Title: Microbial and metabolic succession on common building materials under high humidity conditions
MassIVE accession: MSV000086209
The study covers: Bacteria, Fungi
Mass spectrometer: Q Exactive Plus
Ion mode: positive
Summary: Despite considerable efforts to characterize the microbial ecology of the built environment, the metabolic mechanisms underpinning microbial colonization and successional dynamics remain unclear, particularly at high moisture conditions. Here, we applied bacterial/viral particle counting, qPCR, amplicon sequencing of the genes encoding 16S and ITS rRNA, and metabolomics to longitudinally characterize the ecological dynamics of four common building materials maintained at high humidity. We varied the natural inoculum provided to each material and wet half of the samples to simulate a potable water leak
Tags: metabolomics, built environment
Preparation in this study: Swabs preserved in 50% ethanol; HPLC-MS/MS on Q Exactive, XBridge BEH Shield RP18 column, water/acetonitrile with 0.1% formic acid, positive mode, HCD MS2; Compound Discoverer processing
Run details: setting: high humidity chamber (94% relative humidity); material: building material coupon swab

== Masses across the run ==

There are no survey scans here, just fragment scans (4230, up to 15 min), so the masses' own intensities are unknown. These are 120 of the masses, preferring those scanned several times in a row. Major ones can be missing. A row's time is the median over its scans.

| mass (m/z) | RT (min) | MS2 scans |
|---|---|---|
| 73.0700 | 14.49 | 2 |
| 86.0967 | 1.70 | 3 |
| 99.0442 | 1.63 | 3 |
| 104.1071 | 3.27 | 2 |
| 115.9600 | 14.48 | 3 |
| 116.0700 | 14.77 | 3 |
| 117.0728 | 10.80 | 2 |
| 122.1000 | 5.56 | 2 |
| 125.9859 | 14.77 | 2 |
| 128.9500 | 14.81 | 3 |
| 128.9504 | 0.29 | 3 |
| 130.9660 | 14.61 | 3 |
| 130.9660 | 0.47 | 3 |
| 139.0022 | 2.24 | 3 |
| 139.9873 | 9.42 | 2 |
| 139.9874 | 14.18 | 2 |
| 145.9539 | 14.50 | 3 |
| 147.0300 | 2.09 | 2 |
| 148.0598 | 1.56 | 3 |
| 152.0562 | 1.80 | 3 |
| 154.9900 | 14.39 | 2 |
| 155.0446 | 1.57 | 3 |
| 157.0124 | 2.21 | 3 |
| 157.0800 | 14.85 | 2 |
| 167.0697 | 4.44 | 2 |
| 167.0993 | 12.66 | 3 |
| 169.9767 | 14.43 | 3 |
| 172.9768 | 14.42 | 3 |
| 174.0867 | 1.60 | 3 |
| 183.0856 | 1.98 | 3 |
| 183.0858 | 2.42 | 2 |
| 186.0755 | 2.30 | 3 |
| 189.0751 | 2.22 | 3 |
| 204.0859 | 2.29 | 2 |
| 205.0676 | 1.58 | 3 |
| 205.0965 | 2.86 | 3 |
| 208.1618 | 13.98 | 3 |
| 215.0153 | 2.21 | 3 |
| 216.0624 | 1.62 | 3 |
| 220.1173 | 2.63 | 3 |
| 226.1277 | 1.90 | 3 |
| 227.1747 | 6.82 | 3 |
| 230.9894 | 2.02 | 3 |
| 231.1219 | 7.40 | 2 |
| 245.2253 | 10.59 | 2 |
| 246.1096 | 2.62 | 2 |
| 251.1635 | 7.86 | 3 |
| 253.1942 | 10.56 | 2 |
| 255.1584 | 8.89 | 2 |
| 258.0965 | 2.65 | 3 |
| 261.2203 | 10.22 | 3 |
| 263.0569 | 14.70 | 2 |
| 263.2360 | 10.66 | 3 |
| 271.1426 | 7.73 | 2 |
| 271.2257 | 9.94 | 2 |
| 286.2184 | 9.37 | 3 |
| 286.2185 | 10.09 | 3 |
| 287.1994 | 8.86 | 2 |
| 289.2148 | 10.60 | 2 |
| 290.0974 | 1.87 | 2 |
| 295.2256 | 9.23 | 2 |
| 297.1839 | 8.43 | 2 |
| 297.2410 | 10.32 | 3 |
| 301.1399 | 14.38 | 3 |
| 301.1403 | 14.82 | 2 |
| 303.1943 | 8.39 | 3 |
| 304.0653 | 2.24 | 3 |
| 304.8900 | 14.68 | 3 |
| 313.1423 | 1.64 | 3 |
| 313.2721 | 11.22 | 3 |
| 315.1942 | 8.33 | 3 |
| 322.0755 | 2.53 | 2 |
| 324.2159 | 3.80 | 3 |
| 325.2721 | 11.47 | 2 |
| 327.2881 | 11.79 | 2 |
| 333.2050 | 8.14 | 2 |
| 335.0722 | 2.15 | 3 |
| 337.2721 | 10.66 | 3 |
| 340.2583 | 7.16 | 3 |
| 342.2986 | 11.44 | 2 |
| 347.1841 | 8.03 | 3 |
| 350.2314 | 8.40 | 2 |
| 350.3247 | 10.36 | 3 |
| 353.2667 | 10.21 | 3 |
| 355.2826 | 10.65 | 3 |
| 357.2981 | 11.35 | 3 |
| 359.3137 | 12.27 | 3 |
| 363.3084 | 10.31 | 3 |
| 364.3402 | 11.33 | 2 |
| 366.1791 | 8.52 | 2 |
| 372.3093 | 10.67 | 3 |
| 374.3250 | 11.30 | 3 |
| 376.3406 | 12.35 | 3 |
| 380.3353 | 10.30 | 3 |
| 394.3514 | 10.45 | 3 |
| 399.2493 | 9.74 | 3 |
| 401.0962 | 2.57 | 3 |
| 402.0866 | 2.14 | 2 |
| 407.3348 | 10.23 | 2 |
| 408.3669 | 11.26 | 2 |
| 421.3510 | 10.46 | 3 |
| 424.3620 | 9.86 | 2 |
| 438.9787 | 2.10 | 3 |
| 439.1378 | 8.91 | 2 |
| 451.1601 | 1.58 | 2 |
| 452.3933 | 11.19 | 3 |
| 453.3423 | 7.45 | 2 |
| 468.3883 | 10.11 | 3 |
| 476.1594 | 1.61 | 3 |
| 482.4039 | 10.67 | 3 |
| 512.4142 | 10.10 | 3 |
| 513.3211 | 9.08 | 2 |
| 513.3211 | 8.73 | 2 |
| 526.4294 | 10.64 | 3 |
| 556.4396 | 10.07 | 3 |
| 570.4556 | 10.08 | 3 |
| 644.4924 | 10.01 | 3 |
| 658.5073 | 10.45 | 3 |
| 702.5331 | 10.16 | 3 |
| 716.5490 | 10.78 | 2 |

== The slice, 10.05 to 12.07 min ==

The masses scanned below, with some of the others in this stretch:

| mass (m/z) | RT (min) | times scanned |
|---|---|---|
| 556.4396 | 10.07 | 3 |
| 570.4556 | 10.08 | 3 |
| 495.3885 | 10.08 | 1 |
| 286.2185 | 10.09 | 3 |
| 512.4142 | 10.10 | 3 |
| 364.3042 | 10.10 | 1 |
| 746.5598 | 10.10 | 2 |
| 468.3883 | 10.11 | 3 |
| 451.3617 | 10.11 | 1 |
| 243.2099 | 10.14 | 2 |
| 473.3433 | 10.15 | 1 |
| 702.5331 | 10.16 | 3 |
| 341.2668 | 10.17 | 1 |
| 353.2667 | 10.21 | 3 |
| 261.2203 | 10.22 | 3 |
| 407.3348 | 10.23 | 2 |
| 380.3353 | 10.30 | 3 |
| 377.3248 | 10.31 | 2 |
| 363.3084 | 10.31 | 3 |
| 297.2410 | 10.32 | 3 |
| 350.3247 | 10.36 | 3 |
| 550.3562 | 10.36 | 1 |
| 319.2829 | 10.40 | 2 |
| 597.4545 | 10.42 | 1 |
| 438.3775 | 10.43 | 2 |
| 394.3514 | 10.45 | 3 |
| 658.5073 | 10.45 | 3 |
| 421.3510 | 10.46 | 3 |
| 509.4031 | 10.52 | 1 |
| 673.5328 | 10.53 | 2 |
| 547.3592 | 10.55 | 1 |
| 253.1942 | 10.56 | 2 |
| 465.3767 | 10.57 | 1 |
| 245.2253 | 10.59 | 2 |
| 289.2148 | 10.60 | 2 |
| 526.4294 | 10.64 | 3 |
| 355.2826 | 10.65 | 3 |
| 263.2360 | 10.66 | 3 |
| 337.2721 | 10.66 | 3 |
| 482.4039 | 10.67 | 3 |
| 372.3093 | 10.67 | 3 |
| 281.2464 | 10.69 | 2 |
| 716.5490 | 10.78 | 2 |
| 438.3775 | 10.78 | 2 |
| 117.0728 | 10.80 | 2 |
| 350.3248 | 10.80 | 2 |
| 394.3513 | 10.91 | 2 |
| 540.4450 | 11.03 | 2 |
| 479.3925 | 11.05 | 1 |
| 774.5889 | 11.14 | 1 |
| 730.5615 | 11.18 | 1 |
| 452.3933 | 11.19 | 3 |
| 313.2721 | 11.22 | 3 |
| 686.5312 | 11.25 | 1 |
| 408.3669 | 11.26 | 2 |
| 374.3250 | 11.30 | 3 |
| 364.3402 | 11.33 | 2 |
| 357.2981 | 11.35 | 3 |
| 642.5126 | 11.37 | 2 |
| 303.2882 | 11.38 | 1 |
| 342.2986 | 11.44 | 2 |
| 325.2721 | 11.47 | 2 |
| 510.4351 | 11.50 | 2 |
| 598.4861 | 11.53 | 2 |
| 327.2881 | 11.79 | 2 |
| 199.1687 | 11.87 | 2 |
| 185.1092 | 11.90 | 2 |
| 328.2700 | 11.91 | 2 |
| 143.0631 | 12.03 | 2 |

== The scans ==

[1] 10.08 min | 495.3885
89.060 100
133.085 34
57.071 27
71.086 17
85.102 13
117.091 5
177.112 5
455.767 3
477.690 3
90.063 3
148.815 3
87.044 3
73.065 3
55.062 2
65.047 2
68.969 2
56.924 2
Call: [M+H]+ of C26H54O8; a weak lead is Dodecylheptaglycol, CCCCCCCCCCCCOCCOCCOCCOCCOCCOCCOCCO or something close to it. Confidence 0.50. Class: Organooxygen compounds.
Fragment ions:
177.112 C8H17O4+
133.085 C6H13O3+
117.091 C6H13O2+
89.060 C4H9O2+
85.102 C6H13+
71.086 C5H11+
57.071 C4H9+

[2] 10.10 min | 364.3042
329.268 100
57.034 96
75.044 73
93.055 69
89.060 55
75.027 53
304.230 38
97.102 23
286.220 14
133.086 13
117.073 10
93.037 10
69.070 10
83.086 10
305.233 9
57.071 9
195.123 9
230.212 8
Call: Best ion formula, uncertain: C19H42NO5+. Confidence 0.80.
Fragment ions:
329.268 C19H37O4+ (loss of H2O + NH3)
230.212 C13H28NO2+
195.123 C8H19O5+
97.102 C7H13+
93.055 C3H9O3+
83.086 C6H11+
75.044 C3H7O2+
69.070 C5H9+
57.071 C4H9+
57.034 C3H5O+

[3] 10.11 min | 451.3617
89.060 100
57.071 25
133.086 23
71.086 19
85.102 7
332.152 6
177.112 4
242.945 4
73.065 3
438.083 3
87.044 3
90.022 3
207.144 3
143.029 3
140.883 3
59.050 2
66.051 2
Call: [M+H]+ of C24H50O7; a weak lead is Hexaethylene glycol monododecyl ether, CCCCCCCCCCCCOCCOCCOCCOCCOCCOCCO or something close to it. Confidence 0.55. Class: Organooxygen compounds.
Fragment ions:
85.102 C6H13+
71.086 C5H11+
57.071 C4H9+

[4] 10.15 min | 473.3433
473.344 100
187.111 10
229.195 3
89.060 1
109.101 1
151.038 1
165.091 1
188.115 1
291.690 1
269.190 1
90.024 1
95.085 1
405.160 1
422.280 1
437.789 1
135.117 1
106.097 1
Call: Comes out with scan 3, and the two masses fit one molecule, C24H50O7, as [M+H]+ there and [M+Na]+ here. The ion is then C24H50NaO7+.
Fragment ions:
473.344 precursor
229.195 C17H25+
187.111 C13H15O+
165.091 C10H13O2+
135.117 C10H15+
109.101 C8H13+
95.085 C7H11+

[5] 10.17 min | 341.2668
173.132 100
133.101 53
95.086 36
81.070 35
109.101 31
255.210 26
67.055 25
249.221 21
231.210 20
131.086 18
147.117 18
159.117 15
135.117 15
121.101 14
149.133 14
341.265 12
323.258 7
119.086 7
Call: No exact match. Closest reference: MG 18:3 ([M+H]+ 353.2686), shifted by -12.0000 (-C). Likely C20H36O4, observed as [M+H]+. The link is tentative.
Fragment ions:
341.265 precursor
249.221 C17H29O+ (loss of C3H8O3)
231.210 C17H27+
173.132 C13H17+
159.117 C12H15+
149.133 C11H17+
147.117 C11H15+
135.117 C10H15+
133.101 C10H13+
131.086 C10H11+
121.101 C9H13+
119.086 C9H11+
109.101 C8H13+
95.086 C7H11+
81.070 C6H9+
67.055 C5H7+

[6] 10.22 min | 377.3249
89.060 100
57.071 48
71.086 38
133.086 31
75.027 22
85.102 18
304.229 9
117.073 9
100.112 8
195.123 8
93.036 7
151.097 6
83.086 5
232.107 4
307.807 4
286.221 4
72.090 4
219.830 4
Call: [M+H]+ of C21H44O5; a weak lead is 2-[2-[2-(2-tridecoxyethoxy)ethoxy]ethoxy]ethanol, CCCCCCCCCCCCCOCCOCCOCCOCCO or something close to it. Confidence 0.55. Class: Organooxygen compounds.
Fragment ions:
195.123 C8H19O5+
151.097 C6H15O4+
85.102 C6H13+
83.086 C6H11+
71.086 C5H11+
57.071 C4H9+

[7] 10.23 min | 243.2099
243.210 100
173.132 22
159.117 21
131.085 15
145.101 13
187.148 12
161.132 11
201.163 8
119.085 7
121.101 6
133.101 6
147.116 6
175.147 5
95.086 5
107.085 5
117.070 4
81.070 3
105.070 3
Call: Composition C18H27+; not identified further. Confidence 1.00.
Fragment ions:
243.210 precursor
201.163 C15H21+ (loss of C3H6)
187.148 C14H19+ (loss of C4H8)
175.147 C13H19+ (loss of C5H8)
173.132 C13H17+ (loss of C5H10)
161.132 C12H17+ (loss of C6H10)
159.117 C12H15+ (loss of C6H12)
147.116 C11H15+ (loss of C7H12)
145.101 C11H13+ (loss of C7H14)
133.101 C10H13+
131.085 C10H11+
121.101 C9H13+
119.085 C9H11+
117.070 C9H9+
107.085 C8H11+
105.070 C8H9+
95.086 C7H11+
81.070 C6H9+

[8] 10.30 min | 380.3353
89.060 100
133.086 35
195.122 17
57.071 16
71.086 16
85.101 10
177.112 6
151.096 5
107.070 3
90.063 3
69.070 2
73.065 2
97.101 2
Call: Likely 3,6,9,12-Tetraoxatetracosan-1-ol, CCCCCCCCCCCCOCCOCCOCCOCCO or a close isomer (C20H42O5, [M+NH4]+). Confidence 0.81. Class: Organooxygen compounds.
Fragment ions:
195.122 C8H19O5+
151.096 C6H15O4+
85.101 C6H13+
71.086 C5H11+
57.071 C4H9+

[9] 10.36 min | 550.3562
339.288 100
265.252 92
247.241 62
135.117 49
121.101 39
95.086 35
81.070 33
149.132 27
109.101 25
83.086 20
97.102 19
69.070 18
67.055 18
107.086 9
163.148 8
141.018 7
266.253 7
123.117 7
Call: Ion C27H52NO10+, likely [M+NH4]+ of C27H48O10; structure open. Confidence 0.98.
Ranked candidates for C27H48O10 [M+NH4]+:
CCCCCCCCC=CCCCCCCCC(=O)OCC(O)COC1OC(C(=O)O)C(O)C(O)C1O (in silico) (0.06)
CCCCCCCCC=CCCCCCCCC(=O)OCC(CO)OC1OC(C(=O)O)C(O)C(O)C1O (in silico) (0.06)
something else (0.88)
Fragment ions:
339.288 C21H39O3+
265.252 C18H33O+
247.241 C18H31+
163.148 C12H19+
149.132 C11H17+
141.018 C6H5O4+
135.117 C10H15+
123.117 C9H15+
121.101 C9H13+
109.101 C8H13+
107.086 C8H11+
97.102 C7H13+
95.086 C7H11+
83.086 C6H11+
81.070 C6H9+
69.070 C5H9+
67.055 C5H7+

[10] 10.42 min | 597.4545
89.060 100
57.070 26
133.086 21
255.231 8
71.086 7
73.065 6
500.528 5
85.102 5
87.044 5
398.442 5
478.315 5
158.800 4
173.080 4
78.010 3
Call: Ion C31H65O10+, likely [M+H]+ of C31H64O10; structure open. Confidence 0.94. Class: Organooxygen compounds.
Ranked candidates for C31H64O10 [M+H]+:
CCCCCCCCCCCCCOCCOCCOCCOCCOCCOCCOCCOCCOCCO (0.29)
CC(C)CCCCCCCCCCOCCOCCOCCOCCOCCOCCOCCOCCOCCO (0.06)
CCCCCCCCCCC(C)COCCOCCOCCOCCOCCOCCOCCOCCOCCO (0.03)
something else (0.62)
Fragment ions:
255.231 C16H31O2+
133.086 C6H13O3+
89.060 C4H9O2+
87.044 C4H7O2+
85.102 C6H13+
73.065 C4H9O+
71.086 C5H11+
57.070 C4H9+

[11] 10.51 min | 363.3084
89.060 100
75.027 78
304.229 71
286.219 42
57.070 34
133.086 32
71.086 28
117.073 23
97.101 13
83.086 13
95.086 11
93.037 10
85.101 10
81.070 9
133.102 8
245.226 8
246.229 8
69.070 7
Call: This mass peaks at the same time as that of scan 8, and the two masses fit one molecule, C20H42O5, as [M+NH4]+ there and [M+H]+ here. Likely 3,6,9,12-Tetraoxatetracosan-1-ol, CCCCCCCCCCCCOCCOCCOCCOCCO or a close isomer (C20H42O5, [M+H]+). Confidence 0.73. Class: Organooxygen compounds. This scan alone may not settle the call.
Fragment ions:
245.226 C18H29+
133.102 C10H13+
97.101 C7H13+
95.086 C7H11+
85.101 C6H13+
83.086 C6H11+
81.070 C6H9+
71.086 C5H11+
69.070 C5H9+
57.070 C4H9+

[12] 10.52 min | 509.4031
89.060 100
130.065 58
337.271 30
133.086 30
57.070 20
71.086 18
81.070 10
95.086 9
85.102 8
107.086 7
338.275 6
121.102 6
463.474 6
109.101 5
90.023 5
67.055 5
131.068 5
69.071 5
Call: Composition C27H57O8+; not identified further. This ion alone may not settle the call. Confidence 0.95.
Fragment ions:
121.102 C9H13+
109.101 C8H13+
107.086 C8H11+
95.086 C7H11+
85.102 C6H13+
81.070 C6H9+
71.086 C5H11+
69.071 C5H9+
67.055 C5H7+
57.070 C4H9+

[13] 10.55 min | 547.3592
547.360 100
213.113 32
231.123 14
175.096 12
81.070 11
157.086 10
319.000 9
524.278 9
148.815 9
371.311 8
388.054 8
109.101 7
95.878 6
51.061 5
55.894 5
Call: [M+K]+ of C27H56O8; a weak lead is CCCCCCCCCCCCCOCCOCCOCCOCCOCCOCCOCCO or something close to it. Confidence 0.60. Class: Organooxygen compounds. This ion alone may not settle the call.
Fragment ions:
547.360 precursor
231.123 C11H19O5+
213.113 C11H17O4+
175.096 C8H15O4+
157.086 C8H13O3+
109.101 C8H13+
81.070 C6H9+

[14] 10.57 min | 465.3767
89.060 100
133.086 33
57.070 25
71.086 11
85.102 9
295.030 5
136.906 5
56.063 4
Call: Ion C25H53O7+, likely [M+H]+ of C25H52O7; structure open. Confidence 0.95. Class: Organooxygen compounds.
Fragment ions:
85.102 C6H13+
71.086 C5H11+
57.070 C4H9+

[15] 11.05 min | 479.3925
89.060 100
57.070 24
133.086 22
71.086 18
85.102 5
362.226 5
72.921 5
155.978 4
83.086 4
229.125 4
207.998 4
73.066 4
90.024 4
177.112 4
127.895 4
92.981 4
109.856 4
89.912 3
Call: [M+H]+ of C26H54O7; a weak lead is 3,6,9,12,15,18-Hexaoxadotriacontan-1-ol, CCCCCCCCCCCCCCOCCOCCOCCOCCOCCOCCO or something close to it. Confidence 0.65. Class: Organooxygen compounds.
Fragment ions:
85.102 C6H13+
83.086 C6H11+
71.086 C5H11+
57.070 C4H9+

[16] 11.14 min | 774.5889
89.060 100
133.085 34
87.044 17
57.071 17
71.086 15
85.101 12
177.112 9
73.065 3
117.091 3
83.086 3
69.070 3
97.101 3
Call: [M+NH4]+ of C39H80O13; a weak lead is CCCCCCCCCCCCCCCOCCOCCOCCOCCOCCOCCOCCOCCOCCOCCOCCOCCO or something close to it. Confidence 0.57. Class: Organooxygen compounds.
Fragment ions:
177.112 C8H17O4+
133.085 C6H13O3+
89.060 C4H9O2+
87.044 C4H7O2+
85.101 C6H13+
71.086 C5H11+
57.071 C4H9+

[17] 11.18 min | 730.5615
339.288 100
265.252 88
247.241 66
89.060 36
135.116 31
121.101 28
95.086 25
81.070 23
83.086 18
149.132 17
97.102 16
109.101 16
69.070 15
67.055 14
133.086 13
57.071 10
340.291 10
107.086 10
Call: Low-mass fragments fit 149.132 C11H17+, 135.116 C10H15+, 133.086 C6H13O3+, 121.101 C9H13+, 109.101 C8H13+, 107.086 C8H11+, 97.102 C7H13+, 95.086 C7H11+, 89.060 C4H9O2+, 83.086 C6H11+, 81.070 C6H9+, 69.070 C5H9+, 67.055 C5H7+. Commonly read as 89.060 (polyethylene glycol unit), though other structures fit.

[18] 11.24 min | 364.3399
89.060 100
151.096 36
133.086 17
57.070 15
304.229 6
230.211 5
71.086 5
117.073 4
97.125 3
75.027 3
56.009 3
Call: Ion C20H46NO4+, likely [M+NH4]+ of C20H42O4; structure open. Confidence 0.77.
Ranked candidates for C20H42O4 [M+NH4]+:
2-[2-(2-tetradecoxyethoxy)ethoxy]ethanol, CCCCCCCCCCCCCCOCCOCCOCCO (0.51)
2-[2-(2-tetradecan-2-yloxyethoxy)ethoxy]ethanol, CCCCCCCCCCCCC(C)OCCOCCOCCO (0.05)
something else (0.44)
Fragment ions:
151.096 C6H15O4+
71.086 C5H11+
57.070 C4H9+

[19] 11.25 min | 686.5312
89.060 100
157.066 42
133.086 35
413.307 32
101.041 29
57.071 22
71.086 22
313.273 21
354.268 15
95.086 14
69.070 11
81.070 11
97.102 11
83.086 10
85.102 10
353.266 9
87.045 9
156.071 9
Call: Low-mass fragments fit 133.086 C6H13O3+, 97.102 C7H13+, 95.086 C7H11+, 89.060 C4H9O2+, 87.045 C4H7O2+, 85.102 C6H13+, 83.086 C6H11+, 81.070 C6H9+, 71.086 C5H11+, 69.070 C5H9+. Commonly read as 133.086 (polyethylene glycol unit), 89.060 (polyethylene glycol unit), though other structures fit.

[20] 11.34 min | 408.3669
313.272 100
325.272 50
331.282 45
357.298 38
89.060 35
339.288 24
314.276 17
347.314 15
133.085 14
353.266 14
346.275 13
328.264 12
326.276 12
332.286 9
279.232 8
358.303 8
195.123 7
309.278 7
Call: Best ion formula, uncertain: C22H50NO5+.

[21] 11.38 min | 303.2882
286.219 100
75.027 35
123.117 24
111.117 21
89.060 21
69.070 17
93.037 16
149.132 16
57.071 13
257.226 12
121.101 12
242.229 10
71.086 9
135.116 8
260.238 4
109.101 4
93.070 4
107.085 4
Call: Composition C18H39O3+; not identified further. This ion alone may not settle the call. Much of the strong signal is not assigned to this ion.

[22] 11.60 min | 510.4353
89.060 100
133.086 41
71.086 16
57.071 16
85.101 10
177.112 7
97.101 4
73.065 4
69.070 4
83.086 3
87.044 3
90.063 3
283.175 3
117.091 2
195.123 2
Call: [M+NH4]+ of C27H56O7; a weak lead is CCCCCCCCCCCCCCCOCCOCCOCCOCCOCCOCCO or something close to it. Confidence 0.65. Class: Organooxygen compounds.
Fragment ions:
97.101 C7H13+
85.101 C6H13+
73.065 C4H9O+
71.086 C5H11+
57.071 C4H9+

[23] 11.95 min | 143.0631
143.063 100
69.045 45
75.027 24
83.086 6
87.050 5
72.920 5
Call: Ion C6H11N2S+, likely [M+H]+ of C6H10N2S; structure open. Confidence 0.88.
Ranked candidates for C6H10N2S [M+H]+:
3-imidazol-1-ylpropane-1-thiol, SCCCn1ccnc1 (0.42)
something else (0.58)
Fragment ions:
143.063 precursor
83.086 C6H11+ (loss of N2S)
75.027 C3H7S+ (loss of C3H4N2)
69.045 C3H5N2+ (loss of C3H6S)

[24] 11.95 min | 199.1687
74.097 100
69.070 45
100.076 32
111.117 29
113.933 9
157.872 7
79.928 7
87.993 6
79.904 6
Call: Composition C12H23O2+; not identified further. This scan alone may not settle the call. Much of the strong signal is not assigned to this ion.

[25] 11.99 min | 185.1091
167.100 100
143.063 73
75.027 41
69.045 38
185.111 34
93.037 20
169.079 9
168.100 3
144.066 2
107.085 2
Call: Mass differences fit H2O to 167.100, C3H6 to 143.063.

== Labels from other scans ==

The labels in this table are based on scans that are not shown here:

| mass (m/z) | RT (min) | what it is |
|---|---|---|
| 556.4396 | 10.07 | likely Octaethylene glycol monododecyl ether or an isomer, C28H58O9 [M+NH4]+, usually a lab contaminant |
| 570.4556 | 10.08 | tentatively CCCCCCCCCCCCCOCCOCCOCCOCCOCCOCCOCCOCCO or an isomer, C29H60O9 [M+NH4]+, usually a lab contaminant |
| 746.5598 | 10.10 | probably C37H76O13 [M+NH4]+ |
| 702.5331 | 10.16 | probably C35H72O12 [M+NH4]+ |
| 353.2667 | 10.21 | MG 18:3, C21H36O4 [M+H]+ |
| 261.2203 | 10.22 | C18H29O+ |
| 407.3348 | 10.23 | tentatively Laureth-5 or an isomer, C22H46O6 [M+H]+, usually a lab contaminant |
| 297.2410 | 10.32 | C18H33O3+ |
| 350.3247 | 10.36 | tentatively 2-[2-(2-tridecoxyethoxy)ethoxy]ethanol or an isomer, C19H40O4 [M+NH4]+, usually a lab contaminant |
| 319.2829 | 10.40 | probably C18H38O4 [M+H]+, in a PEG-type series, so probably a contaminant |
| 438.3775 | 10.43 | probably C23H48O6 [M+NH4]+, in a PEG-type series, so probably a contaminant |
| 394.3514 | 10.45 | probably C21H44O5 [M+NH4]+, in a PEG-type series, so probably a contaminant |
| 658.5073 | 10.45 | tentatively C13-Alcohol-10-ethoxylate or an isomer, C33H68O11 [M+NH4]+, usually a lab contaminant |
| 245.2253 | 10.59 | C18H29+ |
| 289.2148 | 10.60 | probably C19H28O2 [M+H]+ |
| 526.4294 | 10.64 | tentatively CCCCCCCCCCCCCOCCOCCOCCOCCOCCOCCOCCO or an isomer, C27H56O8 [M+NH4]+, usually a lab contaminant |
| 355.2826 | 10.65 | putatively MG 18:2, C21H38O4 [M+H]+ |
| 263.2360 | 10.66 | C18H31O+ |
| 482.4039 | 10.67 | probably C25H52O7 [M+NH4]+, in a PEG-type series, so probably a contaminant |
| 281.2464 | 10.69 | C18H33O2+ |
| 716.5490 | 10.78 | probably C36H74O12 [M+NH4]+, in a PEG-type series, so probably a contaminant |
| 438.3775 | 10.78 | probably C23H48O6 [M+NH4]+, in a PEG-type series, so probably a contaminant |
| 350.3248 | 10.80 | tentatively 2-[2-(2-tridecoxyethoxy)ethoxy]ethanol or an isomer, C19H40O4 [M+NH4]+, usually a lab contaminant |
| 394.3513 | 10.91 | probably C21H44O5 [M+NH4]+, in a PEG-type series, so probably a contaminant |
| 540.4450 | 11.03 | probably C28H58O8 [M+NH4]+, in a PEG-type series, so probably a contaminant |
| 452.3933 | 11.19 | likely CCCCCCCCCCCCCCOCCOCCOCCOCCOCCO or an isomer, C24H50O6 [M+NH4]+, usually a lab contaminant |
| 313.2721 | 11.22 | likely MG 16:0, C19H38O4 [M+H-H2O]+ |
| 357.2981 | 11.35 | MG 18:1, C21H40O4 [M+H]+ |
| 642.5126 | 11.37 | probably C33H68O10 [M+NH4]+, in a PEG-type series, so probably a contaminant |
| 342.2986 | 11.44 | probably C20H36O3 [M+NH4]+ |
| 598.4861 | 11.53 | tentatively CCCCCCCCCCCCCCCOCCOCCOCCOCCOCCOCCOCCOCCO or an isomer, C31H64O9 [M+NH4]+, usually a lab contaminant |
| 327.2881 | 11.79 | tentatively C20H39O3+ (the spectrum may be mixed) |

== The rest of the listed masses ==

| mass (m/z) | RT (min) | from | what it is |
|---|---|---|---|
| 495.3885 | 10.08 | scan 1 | tentatively Dodecylheptaglycol or an isomer, C26H54O8 [M+H]+, usually a lab contaminant |
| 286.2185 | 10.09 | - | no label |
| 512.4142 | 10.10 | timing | probably [M+NH4]+ of the molecule that gives 495.3885 (tentatively Dodecylheptaglycol or an isomer), usually a lab contaminant |
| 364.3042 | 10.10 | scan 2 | tentatively C19H42NO5+ |
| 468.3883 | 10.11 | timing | probably [M+NH4]+ of the molecule that gives 451.3617 (tentatively Hexaethylene glycol monododecyl ether or an isomer), usually a lab contaminant |
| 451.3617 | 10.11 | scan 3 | tentatively Hexaethylene glycol monododecyl ether or an isomer, C24H50O7 [M+H]+, usually a lab contaminant |
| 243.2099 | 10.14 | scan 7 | C18H27+ |
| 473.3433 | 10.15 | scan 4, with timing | probably [M+Na]+ of the molecule that gives 451.3617 (tentatively Hexaethylene glycol monododecyl ether or an isomer), usually a lab contaminant |
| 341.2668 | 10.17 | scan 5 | probably C20H36O4 [M+H]+ |
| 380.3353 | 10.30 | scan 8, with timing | probably [M+NH4]+ of the molecule that gives 363.3084 (likely 3,6,9,12-Tetraoxatetracosan-1-ol or an isomer), usually a lab contaminant |
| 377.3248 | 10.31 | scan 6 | tentatively 2-[2-[2-(2-tridecoxyethoxy)ethoxy]ethoxy]ethanol or an isomer, C21H44O5 [M+H]+, usually a lab contaminant |
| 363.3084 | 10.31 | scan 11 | likely 3,6,9,12-Tetraoxatetracosan-1-ol or an isomer, C20H42O5 [M+H]+, usually a lab contaminant |
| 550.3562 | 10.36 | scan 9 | probably C27H48O10 [M+NH4]+ |
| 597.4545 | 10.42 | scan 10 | probably C31H64O10 [M+H]+ |
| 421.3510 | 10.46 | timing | probably [M+H]+ of the molecule that gives 438.3775 (C23H48O6), in a PEG-type series, so probably a contaminant |
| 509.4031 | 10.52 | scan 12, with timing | probably [M+H]+ of the molecule that gives 547.3592 (tentatively CCCCCCCCCCCCCOCCOCCOCCOCCOCCOCCOCCO or an isomer), usually a lab contaminant |
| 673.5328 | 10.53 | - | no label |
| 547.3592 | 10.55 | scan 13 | tentatively CCCCCCCCCCCCCOCCOCCOCCOCCOCCOCCOCCO or an isomer, C27H56O8 [M+K]+, usually a lab contaminant |
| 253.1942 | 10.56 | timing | probably [M+H-2H2O]+ of the molecule that gives 289.2148 (C19H28O2) |
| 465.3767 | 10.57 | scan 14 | probably C25H52O7 [M+H]+, in a PEG-type series, so probably a contaminant |
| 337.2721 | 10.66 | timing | probably [M+H-H2O]+ of the molecule that gives 355.2826 (putatively MG 18:2) |
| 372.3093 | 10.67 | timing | probably [M+NH4]+ of the molecule that gives 355.2826 (putatively MG 18:2) |
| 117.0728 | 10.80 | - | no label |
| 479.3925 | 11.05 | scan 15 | tentatively 3,6,9,12,15,18-Hexaoxadotriacontan-1-ol or an isomer, C26H54O7 [M+H]+, usually a lab contaminant |
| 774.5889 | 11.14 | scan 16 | tentatively CCCCCCCCCCCCCCCOCCOCCOCCOCCOCCOCCOCCOCCOCCOCCOCCOCCO or an isomer, C39H80O13 [M+NH4]+, usually a lab contaminant |
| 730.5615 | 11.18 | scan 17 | no label |
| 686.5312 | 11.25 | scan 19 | no label |
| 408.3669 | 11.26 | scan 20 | tentatively C22H50NO5+, in a PEG-type series, so probably a contaminant |
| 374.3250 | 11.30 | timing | probably [M+NH4]+ of the molecule that gives 357.2981 (MG 18:1) |
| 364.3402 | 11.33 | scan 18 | probably C20H42O4 [M+NH4]+, in a PEG-type series, so probably a contaminant |
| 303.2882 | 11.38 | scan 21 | probably C18H39O3+ (the spectrum may be mixed) |
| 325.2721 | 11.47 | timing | probably [M+H]+ of the molecule that gives 342.2986 (C20H36O3) |
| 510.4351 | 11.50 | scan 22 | tentatively CCCCCCCCCCCCCCCOCCOCCOCCOCCOCCOCCO or an isomer, C27H56O7 [M+NH4]+, usually a lab contaminant |
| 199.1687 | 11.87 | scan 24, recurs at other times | probably C12H23O2+ (the spectrum may be mixed) (perhaps background, or a peak's tail) |
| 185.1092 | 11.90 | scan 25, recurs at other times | no label (perhaps background, or a peak's tail) |
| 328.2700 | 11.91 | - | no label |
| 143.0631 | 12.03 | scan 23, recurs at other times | probably C6H10N2S [M+H]+ (perhaps background, or a peak's tail) |

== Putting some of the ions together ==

- At 10.08 min, 2 masses probably come from one molecule, tentatively Dodecylheptaglycol or an isomer (C26H54O8), usually a lab contaminant: 495.3885 [M+H]+ and 512.4142 [M+NH4]+.
- At 10.11 min, 3 masses probably come from one molecule, tentatively Hexaethylene glycol monododecyl ether or an isomer (C24H50O7), usually a lab contaminant: 451.3617 [M+H]+, 473.3433 [M+Na]+ and 468.3883 [M+NH4]+.
- At 10.31 min, 2 masses probably come from one molecule, likely 3,6,9,12-Tetraoxatetracosan-1-ol or an isomer (C20H42O5), usually a lab contaminant: 363.3084 [M+H]+ and 380.3353 [M+NH4]+.
- At 10.43 min, 2 masses probably come from one molecule, C23H48O6, in a PEG-type series, so probably a contaminant: 438.3775 [M+NH4]+ and 421.3510 [M+H]+.
- At 10.55 min, 2 masses probably come from one molecule, tentatively CCCCCCCCCCCCCOCCOCCOCCOCCOCCOCCOCCO or an isomer (C27H56O8), usually a lab contaminant: 547.3592 [M+K]+ and 509.4031 [M+H]+.
- At 10.60 min, 2 masses probably come from one molecule, C19H28O2: 289.2148 [M+H]+ and 253.1942 [M+H-2H2O]+.
- At 10.65 min, 3 masses probably come from one molecule, putatively MG 18:2 (C21H38O4): 355.2826 [M+H]+, 372.3093 [M+NH4]+ and 337.2721 [M+H-H2O]+.
- At 11.35 min, 2 masses probably come from one molecule, MG 18:1 (C21H40O4): 357.2981 [M+H]+ and 374.3250 [M+NH4]+.
- At 11.44 min, 2 masses probably come from one molecule, C20H36O3: 342.2986 [M+NH4]+ and 325.2721 [M+H]+.